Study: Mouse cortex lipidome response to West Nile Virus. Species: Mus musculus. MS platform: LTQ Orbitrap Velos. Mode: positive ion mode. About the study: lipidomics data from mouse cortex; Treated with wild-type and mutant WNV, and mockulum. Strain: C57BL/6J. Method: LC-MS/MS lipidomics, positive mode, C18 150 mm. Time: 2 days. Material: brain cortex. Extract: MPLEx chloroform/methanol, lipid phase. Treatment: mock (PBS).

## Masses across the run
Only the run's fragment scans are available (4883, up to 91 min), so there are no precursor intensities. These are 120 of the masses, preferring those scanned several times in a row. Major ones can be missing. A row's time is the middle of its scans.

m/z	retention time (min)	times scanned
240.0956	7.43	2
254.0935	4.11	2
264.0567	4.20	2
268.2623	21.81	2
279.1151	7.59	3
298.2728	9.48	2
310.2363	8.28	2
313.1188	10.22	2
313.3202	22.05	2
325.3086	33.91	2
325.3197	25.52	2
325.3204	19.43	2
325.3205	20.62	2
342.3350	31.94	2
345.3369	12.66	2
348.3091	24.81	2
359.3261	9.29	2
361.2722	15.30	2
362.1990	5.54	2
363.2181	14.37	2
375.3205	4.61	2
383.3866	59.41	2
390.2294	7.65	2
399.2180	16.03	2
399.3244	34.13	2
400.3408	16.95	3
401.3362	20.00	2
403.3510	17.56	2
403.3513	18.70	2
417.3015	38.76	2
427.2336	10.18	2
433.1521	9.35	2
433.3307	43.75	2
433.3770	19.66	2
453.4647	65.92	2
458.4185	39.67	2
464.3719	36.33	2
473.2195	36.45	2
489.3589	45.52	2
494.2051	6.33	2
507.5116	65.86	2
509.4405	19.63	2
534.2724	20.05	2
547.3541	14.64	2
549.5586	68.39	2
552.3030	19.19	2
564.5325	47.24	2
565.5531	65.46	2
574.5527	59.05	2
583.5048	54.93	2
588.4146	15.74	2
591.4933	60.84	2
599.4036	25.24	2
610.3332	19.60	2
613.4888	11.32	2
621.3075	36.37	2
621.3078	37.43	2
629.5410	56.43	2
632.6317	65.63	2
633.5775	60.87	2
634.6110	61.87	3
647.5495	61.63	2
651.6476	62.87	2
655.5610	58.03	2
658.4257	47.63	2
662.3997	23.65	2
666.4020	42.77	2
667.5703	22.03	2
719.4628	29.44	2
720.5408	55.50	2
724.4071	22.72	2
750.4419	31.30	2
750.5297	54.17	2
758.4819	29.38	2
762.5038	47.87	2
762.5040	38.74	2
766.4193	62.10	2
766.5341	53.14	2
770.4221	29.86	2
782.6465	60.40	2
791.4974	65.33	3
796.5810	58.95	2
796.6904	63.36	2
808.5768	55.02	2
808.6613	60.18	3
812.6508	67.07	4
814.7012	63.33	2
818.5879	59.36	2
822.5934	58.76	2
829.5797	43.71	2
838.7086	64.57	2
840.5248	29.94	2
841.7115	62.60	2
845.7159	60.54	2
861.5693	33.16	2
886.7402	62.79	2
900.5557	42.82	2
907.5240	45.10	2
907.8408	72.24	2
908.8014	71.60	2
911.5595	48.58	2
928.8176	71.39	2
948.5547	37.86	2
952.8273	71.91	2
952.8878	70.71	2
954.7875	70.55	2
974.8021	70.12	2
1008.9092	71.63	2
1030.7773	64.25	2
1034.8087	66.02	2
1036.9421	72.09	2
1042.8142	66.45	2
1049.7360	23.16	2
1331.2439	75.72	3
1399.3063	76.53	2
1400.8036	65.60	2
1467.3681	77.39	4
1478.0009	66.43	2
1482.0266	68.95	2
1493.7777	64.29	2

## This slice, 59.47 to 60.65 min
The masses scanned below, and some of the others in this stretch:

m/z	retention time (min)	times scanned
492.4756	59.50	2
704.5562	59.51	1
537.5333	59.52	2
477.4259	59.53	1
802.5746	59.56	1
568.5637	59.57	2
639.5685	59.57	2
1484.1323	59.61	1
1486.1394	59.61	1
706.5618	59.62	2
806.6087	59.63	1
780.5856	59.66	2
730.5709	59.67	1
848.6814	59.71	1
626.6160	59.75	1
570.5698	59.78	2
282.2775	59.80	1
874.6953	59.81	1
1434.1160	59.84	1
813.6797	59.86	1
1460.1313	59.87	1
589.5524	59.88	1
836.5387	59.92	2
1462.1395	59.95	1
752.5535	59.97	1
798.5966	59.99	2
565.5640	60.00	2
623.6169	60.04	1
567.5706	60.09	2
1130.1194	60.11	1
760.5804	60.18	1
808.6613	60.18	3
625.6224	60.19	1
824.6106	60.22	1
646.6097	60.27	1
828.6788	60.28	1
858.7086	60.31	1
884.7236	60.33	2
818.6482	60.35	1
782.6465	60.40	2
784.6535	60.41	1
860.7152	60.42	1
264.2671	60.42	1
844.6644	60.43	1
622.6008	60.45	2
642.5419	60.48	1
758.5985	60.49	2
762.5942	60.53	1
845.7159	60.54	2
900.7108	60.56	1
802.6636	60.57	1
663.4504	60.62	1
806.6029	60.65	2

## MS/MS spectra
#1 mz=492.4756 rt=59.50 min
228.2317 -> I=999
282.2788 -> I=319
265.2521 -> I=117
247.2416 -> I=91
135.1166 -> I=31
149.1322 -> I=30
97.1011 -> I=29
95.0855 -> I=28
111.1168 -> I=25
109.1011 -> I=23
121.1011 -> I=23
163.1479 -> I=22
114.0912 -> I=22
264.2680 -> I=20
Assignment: Likely formula C32H61NO2 ([M+H]+, ion C32H62NO2+). Class: Fatty Acyls.
Ranked candidates for C32H61NO2 [M+H]+:
- CCCCCCCCC=CCCCCCCCC(=O)NC(=O)CCCCCCCCCCCCC (in silico), p=20%
- none of these, p=80%
Peaks:
- m/z 228.2317 C14H30NO+
- m/z 247.2416 C18H31+
- m/z 265.2521 C18H33O+
- m/z 282.2788 C18H36NO+

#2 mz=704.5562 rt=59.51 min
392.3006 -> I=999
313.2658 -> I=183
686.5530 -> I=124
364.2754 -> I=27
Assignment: The ion is C39H79NO7P+. A better scan would help confirm this.

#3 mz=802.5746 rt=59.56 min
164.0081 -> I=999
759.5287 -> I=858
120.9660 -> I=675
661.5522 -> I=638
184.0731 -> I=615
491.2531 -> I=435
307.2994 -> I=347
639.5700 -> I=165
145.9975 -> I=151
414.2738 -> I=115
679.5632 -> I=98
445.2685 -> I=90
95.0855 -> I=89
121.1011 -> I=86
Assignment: Ion formula probably C45H82NNaO7P+.
Peaks:
- m/z 95.0855 C7H11+
- m/z 121.1011 C9H13+
- m/z 145.9975 C2H6NNaO3P+
- m/z 164.0081 C2H8NNaO4P+
- m/z 307.2994 C21H39O+
- m/z 491.2531 C25H41NaO6P+
- m/z 759.5287 C43H77NaO7P+ loss of C2H5N

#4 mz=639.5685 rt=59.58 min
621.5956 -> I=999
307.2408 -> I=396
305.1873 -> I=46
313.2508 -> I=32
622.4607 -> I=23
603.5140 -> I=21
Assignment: Ion formula probably C43H75O3+. A better scan would help confirm this. Some main peaks are unassigned, so the spectrum may be mixed.

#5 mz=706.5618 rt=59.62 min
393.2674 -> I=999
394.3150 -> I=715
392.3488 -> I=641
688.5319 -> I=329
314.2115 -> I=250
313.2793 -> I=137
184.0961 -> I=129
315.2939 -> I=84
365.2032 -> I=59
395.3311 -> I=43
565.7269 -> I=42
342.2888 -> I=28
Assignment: Ion formula probably C39H79NO7P+. What was isolated is the M+2 isotope of that ion.

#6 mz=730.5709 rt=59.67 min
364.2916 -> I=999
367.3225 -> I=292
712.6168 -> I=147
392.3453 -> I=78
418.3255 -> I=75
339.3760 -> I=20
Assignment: Ion formula probably C41H81NO7P+. A better scan would help confirm this.

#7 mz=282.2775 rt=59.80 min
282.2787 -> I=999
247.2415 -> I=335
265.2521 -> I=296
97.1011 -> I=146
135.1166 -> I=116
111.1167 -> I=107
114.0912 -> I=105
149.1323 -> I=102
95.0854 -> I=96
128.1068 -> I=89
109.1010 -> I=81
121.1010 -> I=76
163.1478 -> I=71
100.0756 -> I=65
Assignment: Tentatively the lipid FA 18:1 amide (C18H35NO, [M+H]+).
Peaks:
- m/z 95.0854 C7H11+ loss of C11H25NO
- m/z 97.1011 C7H13+ loss of C11H23NO
- m/z 100.0756 C5H10NO+ loss of C13H26
- m/z 109.1010 C8H13+ loss of C10H23NO
- m/z 111.1167 C8H15+ loss of C10H21NO
- m/z 114.0912 C6H12NO+ loss of C12H24
- m/z 121.1010 C9H13+
- m/z 128.1068 C7H14NO+ loss of C11H22
- m/z 135.1166 C10H15+
- m/z 149.1323 C11H17+
- m/z 247.2415 C18H31+ loss of H2O + NH3
- m/z 265.2521 C18H33O+ loss of NH3
- m/z 282.2787 C18H36NO+ precursor

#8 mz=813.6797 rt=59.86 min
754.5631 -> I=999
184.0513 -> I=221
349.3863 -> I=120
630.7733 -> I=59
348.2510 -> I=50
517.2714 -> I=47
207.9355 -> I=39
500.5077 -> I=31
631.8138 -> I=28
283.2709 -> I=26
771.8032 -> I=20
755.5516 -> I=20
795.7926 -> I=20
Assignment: Ion formula probably C47H94N2O6P+. A better scan would help confirm this. Some main peaks are unassigned, so the spectrum may be mixed.

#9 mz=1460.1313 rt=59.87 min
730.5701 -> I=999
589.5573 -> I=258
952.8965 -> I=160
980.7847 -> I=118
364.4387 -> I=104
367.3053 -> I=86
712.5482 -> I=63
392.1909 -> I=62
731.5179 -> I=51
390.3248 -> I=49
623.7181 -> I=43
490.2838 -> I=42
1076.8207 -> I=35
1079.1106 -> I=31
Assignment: Ion formula probably C82H161N2O14P2+. This ion alone may not settle the call. Some main peaks are unassigned, so the spectrum may be mixed.

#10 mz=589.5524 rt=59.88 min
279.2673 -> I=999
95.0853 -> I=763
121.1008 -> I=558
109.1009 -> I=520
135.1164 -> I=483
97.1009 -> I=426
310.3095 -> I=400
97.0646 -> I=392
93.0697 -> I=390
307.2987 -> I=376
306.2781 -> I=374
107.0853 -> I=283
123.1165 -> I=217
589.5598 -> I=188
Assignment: The ion is C39H73O3+.
Peaks:
- m/z 93.0697 C7H9+
- m/z 95.0853 C7H11+
- m/z 97.0646 C6H9O+
- m/z 97.1009 C7H13+
- m/z 107.0853 C8H11+
- m/z 109.1009 C8H13+
- m/z 121.1008 C9H13+
- m/z 123.1165 C9H15+
- m/z 135.1164 C10H15+
- m/z 279.2673 C19H35O+
- m/z 307.2987 C21H39O+
- m/z 589.5598 C39H73O3+ precursor

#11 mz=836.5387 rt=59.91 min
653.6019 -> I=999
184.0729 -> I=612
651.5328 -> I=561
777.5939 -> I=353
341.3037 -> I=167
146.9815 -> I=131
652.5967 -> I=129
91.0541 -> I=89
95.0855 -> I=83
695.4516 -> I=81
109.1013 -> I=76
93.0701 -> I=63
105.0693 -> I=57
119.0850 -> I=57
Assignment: The ion is C46H79NO10P+.

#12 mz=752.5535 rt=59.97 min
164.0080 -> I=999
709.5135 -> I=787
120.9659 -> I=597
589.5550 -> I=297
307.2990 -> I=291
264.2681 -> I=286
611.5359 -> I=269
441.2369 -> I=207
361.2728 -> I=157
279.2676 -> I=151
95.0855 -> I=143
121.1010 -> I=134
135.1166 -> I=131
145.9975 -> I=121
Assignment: Neutral losses: C2H8NO4P to 611.5359. Small ions: 135.1166 C10H15+, 121.1010 C9H13+, 95.0855 C7H11+. Formula: undetermined. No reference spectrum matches.

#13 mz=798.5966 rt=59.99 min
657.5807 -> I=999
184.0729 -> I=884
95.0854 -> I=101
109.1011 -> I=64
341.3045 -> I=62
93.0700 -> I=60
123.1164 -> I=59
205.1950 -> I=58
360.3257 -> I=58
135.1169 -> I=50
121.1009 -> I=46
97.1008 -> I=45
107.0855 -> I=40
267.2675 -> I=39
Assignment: The ion is C45H85NO8P+. Class: Glycerophospholipids.
Peaks:
- m/z 93.0700 C7H9+
- m/z 95.0854 C7H11+
- m/z 97.1008 C7H13+
- m/z 109.1011 C8H13+
- m/z 121.1009 C9H13+
- m/z 123.1164 C9H15+
- m/z 135.1169 C10H15+
- m/z 184.0729 C5H15NO4P+
- m/z 205.1950 C15H25+
- m/z 341.3045 C21H41O3+
- m/z 360.3257 C24H42NO+
- m/z 657.5807 C43H77O4+ loss of C2H8NO4P

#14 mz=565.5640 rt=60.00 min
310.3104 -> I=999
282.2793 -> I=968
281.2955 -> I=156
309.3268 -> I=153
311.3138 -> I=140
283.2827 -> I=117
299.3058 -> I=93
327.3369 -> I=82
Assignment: [M+H]+ of C36H72N2O2; probably N-[2-(hexadecanoylamino)ethyl]octadecanamide, CCCCCCCCCCCCCCCCCC(=O)NCCNC(=O)CCCCCCCCCCCCCCC or a near isomer. Class: Fatty Acyls.
Peaks:
- m/z 281.2955 C18H37N2+
- m/z 282.2793 C18H36NO+
- m/z 299.3058 C18H39N2O+
- m/z 309.3268 C20H41N2+
- m/z 310.3104 C20H40NO+
- m/z 327.3369 C20H43N2O+

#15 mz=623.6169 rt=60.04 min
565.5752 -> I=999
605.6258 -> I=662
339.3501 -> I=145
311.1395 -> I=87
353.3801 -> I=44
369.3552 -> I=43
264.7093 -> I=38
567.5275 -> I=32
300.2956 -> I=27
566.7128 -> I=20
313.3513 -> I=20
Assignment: Reads as inorganic or metal-containing ion. A better scan would help confirm this.

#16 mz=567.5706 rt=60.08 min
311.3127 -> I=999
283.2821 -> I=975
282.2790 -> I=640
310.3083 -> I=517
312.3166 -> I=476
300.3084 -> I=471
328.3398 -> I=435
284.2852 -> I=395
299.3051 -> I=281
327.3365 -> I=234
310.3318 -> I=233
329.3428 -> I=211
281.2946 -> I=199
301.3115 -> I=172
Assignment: The ion is C36H73N2O2+. What was isolated is the M+2 isotope of that ion.

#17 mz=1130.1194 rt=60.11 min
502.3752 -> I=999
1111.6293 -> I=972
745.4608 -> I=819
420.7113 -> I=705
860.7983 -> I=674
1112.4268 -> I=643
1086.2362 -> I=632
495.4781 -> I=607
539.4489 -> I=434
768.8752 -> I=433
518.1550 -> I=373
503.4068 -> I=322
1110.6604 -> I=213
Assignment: The ion is C72H145N4O4+. This ion alone may not settle the call.

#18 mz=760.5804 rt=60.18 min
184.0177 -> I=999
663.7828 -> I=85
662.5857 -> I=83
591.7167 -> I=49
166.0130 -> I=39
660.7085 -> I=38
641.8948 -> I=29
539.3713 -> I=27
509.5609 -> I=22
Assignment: Ion formula probably C42H83NO8P+. A better scan would help confirm this. Some main peaks are unassigned, so the spectrum may be mixed.

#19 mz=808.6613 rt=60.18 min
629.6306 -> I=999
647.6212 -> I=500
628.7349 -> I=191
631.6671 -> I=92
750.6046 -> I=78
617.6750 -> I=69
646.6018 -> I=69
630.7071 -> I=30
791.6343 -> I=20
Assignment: The ion is C48H90NO8+. A better scan would help confirm this.

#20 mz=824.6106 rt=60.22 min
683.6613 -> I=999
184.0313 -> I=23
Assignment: Ion formula probably C47H87NO8P+. A better scan would help confirm this.

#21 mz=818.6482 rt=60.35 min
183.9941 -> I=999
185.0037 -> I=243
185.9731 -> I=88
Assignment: Tentatively the lipid PC 38:1 (C46H90NO8P, [M+H]+). What was isolated is the M+2 isotope of that ion.

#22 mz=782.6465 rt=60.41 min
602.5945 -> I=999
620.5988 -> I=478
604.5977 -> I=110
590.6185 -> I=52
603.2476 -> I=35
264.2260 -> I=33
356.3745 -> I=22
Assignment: The ion is C46H88NO8+. A better scan would help confirm this.

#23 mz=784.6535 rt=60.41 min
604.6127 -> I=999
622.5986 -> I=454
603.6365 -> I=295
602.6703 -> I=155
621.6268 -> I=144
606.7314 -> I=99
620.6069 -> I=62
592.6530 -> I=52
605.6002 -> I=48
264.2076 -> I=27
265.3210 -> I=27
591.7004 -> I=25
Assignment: Ion formula probably C46H88NO8+. What was isolated is the M+2 isotope of that ion.

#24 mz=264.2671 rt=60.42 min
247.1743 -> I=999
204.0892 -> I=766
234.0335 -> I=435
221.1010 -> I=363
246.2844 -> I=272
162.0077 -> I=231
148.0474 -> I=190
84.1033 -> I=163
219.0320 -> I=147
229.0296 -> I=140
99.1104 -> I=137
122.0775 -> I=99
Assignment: Ion formula probably C18H34N+. This ion alone may not settle the call. Some main peaks are unassigned, so the spectrum may be mixed.

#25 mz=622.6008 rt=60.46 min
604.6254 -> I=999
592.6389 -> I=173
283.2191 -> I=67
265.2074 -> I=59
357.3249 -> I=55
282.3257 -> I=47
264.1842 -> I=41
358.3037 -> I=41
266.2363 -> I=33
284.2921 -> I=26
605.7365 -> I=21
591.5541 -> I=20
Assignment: Reads as inorganic or metal-containing ion. A better scan would help confirm this.

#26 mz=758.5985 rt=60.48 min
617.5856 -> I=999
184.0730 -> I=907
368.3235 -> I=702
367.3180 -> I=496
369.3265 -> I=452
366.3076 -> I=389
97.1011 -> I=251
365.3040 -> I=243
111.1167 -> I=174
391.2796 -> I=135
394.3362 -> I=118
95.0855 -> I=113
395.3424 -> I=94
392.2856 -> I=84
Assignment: Precursor ion composition C43H85NO7P+; no structure assigned.
Peaks:
- m/z 95.0855 C7H11+
- m/z 97.1011 C7H13+
- m/z 111.1167 C8H15+
- m/z 184.0730 C5H15NO4P+
- m/z 365.3040 C23H41O3+
- m/z 617.5856 C41H77O3+ loss of C2H8NO4P

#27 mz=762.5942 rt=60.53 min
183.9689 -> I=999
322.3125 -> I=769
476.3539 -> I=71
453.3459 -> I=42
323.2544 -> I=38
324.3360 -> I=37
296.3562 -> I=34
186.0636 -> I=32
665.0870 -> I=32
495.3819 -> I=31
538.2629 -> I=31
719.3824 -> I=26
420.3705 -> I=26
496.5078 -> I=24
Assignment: Ion formula probably C42H85NO8P+. A better scan would help confirm this.

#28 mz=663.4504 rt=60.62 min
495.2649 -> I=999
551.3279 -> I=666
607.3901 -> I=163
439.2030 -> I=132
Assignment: [M+H]+ of C42H63O4P, probably Tris(2,4-di-tert-butylphenyl)phosphate, CC(C)(C)c1ccc(OP(=O)(Oc2ccc(C(C)(C)C)cc2C(C)(C)C)Oc2ccc(C(C)(C)C)cc2C(C)(C)C)c(C(C)(C)C)c1. Class: Organic phosphoric acids and derivatives.
Ranked candidates for C42H63O4P [M+H]+:
- Tris(2,4-di-tert-butylphenyl)phosphate, CC(C)(C)c1ccc(OP(=O)(Oc2ccc(C(C)(C)C)cc2C(C)(C)C)Oc2ccc(C(C)(C)C)cc2C(C)(C)C)c(C(C)(C)C)c1, p=80%
- tris(3,5-ditert-butylphenyl) phosphate, CC(C)(C)c1cc(OP(=O)(Oc2cc(C(C)(C)C)cc(C(C)(C)C)c2)Oc2cc(C(C)(C)C)cc(C(C)(C)C)c2)cc(C(C)(C)C)c1, p=4%
- none of these, p=16%
Peaks:
- m/z 439.2030 C26H32O4P+
- m/z 495.2649 C30H40O4P+ loss of C12H24
- m/z 551.3279 C34H48O4P+ loss of C8H16
- m/z 607.3901 C38H56O4P+ loss of C4H8

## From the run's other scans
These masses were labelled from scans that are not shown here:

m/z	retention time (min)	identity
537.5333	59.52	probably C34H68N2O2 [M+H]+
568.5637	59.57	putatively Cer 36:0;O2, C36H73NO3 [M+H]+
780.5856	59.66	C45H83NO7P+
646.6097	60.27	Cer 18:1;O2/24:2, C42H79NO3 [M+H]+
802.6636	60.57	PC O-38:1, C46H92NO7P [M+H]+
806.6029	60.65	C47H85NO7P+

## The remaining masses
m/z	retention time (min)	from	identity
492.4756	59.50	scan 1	probably C32H61NO2 [M+H]+
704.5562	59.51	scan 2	probably C39H79NO7P+
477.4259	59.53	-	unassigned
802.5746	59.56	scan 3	tentatively C45H82NNaO7P+
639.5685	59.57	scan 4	tentatively C43H75O3+ (the spectrum may be mixed)
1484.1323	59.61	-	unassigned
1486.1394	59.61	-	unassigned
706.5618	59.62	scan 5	perhaps an isotope peak of C39H79NO7P+
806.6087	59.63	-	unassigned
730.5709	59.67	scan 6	tentatively C41H81NO7P+
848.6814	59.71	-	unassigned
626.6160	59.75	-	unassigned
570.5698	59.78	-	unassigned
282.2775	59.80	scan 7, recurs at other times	tentatively FA 18:1 amide, C18H35NO [M+H]+, usually a lab contaminant (perhaps background, or a peak's tail)
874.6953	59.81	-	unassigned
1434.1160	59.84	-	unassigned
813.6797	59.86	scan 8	tentatively C47H94N2O6P+ (the spectrum may be mixed)
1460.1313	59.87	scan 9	tentatively C82H161N2O14P2+ (the spectrum may be mixed)
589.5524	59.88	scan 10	C39H73O3+
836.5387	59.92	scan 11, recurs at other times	probably C46H79NO10P+ (perhaps background, or a peak's tail)
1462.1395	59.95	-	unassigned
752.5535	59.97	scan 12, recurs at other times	unassigned (perhaps background, or a peak's tail)
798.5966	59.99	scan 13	C45H85NO8P+
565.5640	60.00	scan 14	likely N-[2-(hexadecanoylamino)ethyl]octadecanamide or an isomer, C36H72N2O2 [M+H]+, usually a lab contaminant
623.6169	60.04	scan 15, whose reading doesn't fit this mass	unassigned
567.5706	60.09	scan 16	perhaps an isotope peak of C36H73N2O2+
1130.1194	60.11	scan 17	probably C72H145N4O4+
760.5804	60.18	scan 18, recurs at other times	tentatively C42H83NO8P+ (the spectrum may be mixed) (perhaps background, or a peak's tail)
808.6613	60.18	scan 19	probably C48H90NO8+
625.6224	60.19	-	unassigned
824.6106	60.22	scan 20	tentatively C47H87NO8P+
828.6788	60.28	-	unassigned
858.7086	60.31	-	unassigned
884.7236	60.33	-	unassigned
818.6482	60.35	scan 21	perhaps an isotope peak of C46H91NO8P+
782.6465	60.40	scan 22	probably C46H88NO8+
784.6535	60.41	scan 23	perhaps an isotope peak of C46H88NO8+
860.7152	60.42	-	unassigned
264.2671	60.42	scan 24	tentatively C18H34N+ (the spectrum may be mixed)
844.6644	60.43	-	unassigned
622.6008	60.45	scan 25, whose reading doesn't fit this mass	unassigned
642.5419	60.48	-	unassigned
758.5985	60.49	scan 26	C43H85NO7P+
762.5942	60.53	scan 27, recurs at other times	tentatively C42H85NO8P+ (perhaps background, or a peak's tail)
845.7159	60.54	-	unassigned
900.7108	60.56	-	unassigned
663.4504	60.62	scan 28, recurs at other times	likely Tris(2,4-di-tert-butylphenyl)phosphate, C42H63O4P [M+H]+, usually a lab contaminant (perhaps background, or a peak's tail)